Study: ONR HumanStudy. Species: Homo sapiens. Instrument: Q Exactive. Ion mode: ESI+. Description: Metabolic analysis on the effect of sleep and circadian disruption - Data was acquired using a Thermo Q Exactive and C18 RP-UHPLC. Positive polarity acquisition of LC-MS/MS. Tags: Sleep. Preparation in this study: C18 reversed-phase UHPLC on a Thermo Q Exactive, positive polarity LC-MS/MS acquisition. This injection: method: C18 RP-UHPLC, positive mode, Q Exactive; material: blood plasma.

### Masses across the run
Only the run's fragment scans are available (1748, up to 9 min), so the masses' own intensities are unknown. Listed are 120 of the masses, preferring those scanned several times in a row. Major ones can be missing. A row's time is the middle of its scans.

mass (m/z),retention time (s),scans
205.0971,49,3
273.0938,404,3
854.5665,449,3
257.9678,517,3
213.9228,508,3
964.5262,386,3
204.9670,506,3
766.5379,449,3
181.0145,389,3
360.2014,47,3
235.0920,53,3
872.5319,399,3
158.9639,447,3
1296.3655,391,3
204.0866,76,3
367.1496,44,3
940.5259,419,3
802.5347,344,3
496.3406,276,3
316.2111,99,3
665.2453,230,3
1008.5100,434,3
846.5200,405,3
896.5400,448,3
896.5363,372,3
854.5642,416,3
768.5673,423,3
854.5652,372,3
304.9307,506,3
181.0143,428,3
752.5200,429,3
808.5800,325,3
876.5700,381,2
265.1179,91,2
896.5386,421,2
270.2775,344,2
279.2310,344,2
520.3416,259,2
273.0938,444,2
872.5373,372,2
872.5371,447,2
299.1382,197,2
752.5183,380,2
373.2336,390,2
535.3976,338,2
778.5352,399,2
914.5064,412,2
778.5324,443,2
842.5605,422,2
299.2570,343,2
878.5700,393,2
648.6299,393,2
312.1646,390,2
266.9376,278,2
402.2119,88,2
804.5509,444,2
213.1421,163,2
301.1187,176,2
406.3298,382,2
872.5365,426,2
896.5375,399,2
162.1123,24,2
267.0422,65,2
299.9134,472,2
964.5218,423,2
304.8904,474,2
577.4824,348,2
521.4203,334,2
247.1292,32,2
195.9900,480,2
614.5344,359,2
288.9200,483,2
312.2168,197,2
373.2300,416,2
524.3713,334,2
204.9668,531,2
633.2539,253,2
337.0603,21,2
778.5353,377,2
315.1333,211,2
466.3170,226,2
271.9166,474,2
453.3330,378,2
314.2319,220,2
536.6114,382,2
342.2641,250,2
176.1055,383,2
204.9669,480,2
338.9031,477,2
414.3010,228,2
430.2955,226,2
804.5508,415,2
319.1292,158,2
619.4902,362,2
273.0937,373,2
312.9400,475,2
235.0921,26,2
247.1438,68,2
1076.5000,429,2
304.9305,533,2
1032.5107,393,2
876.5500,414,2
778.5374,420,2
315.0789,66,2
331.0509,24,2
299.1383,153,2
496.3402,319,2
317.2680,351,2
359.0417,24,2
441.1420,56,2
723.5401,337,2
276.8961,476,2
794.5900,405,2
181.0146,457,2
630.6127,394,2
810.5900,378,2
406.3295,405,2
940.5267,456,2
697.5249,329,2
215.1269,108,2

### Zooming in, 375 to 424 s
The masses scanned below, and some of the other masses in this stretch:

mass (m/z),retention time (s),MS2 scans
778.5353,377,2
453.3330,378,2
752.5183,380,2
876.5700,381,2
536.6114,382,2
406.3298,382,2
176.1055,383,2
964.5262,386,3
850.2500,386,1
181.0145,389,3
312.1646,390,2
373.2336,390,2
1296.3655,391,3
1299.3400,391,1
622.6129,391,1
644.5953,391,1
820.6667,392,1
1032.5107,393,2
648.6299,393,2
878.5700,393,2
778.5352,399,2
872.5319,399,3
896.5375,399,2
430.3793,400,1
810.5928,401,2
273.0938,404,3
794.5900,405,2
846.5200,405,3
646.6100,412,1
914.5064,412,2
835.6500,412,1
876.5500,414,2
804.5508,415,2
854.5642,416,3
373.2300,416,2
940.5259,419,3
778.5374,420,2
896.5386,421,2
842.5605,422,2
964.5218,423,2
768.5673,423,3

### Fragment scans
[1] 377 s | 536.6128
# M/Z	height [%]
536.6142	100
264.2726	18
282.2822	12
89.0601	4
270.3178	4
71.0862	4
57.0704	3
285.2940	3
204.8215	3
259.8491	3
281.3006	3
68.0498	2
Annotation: Ion formula probably C37H78N+.

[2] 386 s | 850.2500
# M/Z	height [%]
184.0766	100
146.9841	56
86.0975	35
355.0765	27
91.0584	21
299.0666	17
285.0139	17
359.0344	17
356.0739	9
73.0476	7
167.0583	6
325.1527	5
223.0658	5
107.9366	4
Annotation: Reads as siloxane background ion.

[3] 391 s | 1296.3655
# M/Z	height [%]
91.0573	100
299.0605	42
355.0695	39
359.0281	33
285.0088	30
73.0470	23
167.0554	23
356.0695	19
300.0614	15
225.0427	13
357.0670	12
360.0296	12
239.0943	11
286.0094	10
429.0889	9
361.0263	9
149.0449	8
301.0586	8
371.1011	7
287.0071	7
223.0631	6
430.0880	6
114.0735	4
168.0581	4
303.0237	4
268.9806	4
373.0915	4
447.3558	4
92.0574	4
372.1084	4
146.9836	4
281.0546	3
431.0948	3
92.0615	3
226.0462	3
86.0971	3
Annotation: Reads as siloxane background ion.

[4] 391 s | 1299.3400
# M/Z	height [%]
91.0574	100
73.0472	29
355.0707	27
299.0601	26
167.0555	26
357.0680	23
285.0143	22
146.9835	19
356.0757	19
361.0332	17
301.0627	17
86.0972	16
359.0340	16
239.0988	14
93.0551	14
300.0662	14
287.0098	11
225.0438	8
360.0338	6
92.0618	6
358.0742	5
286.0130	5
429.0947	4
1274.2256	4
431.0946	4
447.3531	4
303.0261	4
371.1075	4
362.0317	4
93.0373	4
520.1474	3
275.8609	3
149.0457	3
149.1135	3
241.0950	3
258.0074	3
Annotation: Low-mass fragments fit 93.0551 C3H9O3+, 86.0972 C5H12N+.

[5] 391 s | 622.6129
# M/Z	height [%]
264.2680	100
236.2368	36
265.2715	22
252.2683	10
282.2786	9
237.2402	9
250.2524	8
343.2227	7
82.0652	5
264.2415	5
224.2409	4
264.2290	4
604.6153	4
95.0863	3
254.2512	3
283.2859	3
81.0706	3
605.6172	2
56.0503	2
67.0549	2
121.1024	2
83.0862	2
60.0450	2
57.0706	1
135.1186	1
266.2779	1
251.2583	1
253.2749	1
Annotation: [M+H]+ of Cer 40:1;O2, C40H79NO3 (rule-based lipid annotation).
Fragment ions: m/z 82.0652 C5H8N+ | m/z 236.2368 C16H30N+ | m/z 250.2524 C17H32N+ | m/z 252.2683 C17H34N+ | m/z 264.2680 C18H34N+ | m/z 282.2786 C18H36NO+

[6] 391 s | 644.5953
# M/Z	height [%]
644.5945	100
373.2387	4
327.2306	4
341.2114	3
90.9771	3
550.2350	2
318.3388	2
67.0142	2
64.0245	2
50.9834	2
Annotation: Comes out with scan 5, and the two masses fit one molecule, C40H79NO3, as [M+H]+ there and [M+Na]+ here. So this ion is probably C40H79NNaO3+.

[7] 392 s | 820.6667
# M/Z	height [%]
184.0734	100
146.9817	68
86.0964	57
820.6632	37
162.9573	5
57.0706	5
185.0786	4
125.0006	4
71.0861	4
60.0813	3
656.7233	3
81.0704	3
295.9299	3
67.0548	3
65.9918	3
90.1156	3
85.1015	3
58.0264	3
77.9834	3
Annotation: Low-mass fragments fit 86.0964 C5H12N+, 57.0706 C4H9+.

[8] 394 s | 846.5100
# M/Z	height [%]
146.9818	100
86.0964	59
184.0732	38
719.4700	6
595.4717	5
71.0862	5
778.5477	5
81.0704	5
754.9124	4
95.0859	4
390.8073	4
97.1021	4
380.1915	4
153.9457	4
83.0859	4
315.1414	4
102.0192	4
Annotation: Low-mass fragments fit 86.0964 C5H12N+, 71.0862 C5H11+.

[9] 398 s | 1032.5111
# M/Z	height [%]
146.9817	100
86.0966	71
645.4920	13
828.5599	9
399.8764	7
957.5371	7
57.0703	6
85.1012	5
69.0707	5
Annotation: Low-mass fragments fit 86.0966 C5H12N+, 85.1012 C6H13+, 57.0703 C4H9+.

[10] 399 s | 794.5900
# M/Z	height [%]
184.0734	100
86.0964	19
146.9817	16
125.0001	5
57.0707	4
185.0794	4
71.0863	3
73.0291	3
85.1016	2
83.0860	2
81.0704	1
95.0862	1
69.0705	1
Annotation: A weak lead: PC O-34:1;O3, C42H84NO10P, [M+H]+.
Fragment ions: m/z 57.0707 C4H9+ | m/z 86.0964 C5H12N+ | m/z 125.0001 C2H6O4P+ | m/z 184.0734 C5H15NO4P+

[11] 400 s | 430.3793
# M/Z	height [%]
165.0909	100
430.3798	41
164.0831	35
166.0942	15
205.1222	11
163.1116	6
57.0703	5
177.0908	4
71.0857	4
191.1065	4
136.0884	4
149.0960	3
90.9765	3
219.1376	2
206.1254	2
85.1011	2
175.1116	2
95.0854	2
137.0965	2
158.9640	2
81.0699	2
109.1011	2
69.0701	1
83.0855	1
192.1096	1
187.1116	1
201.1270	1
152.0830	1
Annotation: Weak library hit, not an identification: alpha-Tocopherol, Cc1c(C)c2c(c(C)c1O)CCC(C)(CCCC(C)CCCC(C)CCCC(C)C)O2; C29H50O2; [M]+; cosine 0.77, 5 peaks.

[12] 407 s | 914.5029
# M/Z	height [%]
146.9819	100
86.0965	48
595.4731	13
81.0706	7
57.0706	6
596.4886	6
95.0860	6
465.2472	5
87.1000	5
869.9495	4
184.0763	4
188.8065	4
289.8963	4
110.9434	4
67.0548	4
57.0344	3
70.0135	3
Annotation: Low-mass fragments fit 95.0860 C7H11+, 86.0965 C5H12N+, 81.0706 C6H9+, 57.0706 C4H9+.

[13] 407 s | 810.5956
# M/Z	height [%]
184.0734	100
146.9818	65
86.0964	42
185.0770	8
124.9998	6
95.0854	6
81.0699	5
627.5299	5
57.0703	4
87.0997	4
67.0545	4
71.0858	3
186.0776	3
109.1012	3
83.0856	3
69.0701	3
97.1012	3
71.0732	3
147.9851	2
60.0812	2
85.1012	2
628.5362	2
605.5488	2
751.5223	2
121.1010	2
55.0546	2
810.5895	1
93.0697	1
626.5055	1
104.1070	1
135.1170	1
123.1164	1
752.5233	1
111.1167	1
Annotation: Ion C46H85NO8P+, likely [M+H]+ of C46H84NO8P; structure open. A better scan would help confirm this.
Fragment ions: m/z 57.0703 C4H9+ | m/z 81.0699 C6H9+ | m/z 86.0964 C5H12N+ | m/z 95.0854 C7H11+ | m/z 124.9998 C2H6O4P+ | m/z 184.0734 C5H15NO4P+

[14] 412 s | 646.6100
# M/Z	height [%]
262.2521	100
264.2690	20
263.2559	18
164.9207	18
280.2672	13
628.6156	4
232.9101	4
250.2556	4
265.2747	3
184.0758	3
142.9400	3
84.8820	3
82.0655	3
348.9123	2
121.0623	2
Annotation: Ion C42H80NO3+, likely [M+H]+ of C42H79NO3; structure open. A better scan would help confirm this.
Fragment ions: m/z 262.2521 C18H32N+ | m/z 264.2690 C18H34N+

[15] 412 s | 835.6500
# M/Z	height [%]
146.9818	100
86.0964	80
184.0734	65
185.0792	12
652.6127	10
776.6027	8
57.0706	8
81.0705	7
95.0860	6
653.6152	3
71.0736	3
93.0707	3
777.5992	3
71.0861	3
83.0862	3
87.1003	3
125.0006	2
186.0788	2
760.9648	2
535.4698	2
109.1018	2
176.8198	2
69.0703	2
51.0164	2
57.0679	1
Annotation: Low-mass fragments fit 95.0860 C7H11+, 86.0964 C5H12N+, 81.0705 C6H9+, 57.0706 C4H9+.

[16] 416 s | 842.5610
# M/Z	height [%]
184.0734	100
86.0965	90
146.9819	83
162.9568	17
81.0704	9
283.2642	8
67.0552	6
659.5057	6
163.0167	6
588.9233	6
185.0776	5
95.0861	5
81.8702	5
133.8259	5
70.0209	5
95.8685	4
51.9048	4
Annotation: Ion formula probably C47H82NNaO8P+.
Fragment ions: m/z 67.0552 C5H7+ | m/z 81.0704 C6H9+ | m/z 86.0965 C5H12N+ | m/z 95.0861 C7H11+ | m/z 146.9819 C2H5NaO4P+ | m/z 283.2642 C18H35O2+ | m/z 659.5057 C44H67O4+

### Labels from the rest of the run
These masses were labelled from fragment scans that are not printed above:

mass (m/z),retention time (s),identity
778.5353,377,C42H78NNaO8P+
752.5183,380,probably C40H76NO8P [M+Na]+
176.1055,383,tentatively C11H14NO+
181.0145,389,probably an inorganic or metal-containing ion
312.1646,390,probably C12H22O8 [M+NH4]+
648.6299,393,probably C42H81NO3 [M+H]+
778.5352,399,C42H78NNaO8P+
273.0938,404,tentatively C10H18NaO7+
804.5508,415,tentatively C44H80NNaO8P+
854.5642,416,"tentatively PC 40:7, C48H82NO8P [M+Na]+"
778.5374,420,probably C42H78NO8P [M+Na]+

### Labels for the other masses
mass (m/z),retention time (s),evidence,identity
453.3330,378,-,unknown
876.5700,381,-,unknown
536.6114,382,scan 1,tentatively C37H78N+
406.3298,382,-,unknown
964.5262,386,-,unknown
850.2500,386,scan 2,probably a siloxane background ion
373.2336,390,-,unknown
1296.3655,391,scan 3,probably a siloxane background ion
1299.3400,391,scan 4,unknown
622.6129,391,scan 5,"Cer 40:1;O2, C40H79NO3 [M+H]+"
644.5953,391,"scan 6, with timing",probably [M+Na]+ of the molecule that gives 622.6129 (Cer 40:1;O2)
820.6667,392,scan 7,unknown
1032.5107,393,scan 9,unknown
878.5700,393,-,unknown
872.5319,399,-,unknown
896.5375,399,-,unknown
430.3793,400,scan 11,unknown
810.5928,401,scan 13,probably C46H84NO8P [M+H]+
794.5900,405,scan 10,"tentatively PC O-34:1;O3, C42H84NO10P [M+H]+"
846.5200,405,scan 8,unknown
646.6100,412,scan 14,probably C42H79NO3 [M+H]+
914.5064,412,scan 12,unknown
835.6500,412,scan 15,unknown
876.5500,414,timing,probably [M+2Na-H]+ of the molecule that gives 854.5642 (tentatively PC 40:7)
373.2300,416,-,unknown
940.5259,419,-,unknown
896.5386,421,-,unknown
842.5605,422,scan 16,tentatively C47H82NNaO8P+
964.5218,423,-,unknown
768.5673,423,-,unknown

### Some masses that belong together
- At 391 s, 2 masses probably come from one molecule, Cer 40:1;O2 (C40H79NO3): 622.6129 [M+H]+ and 644.5953 [M+Na]+.
- At 416 s, 2 masses probably come from one molecule, tentatively PC 40:7 (C48H82NO8P): 854.5642 [M+Na]+ and 876.5500 [M+2Na-H]+.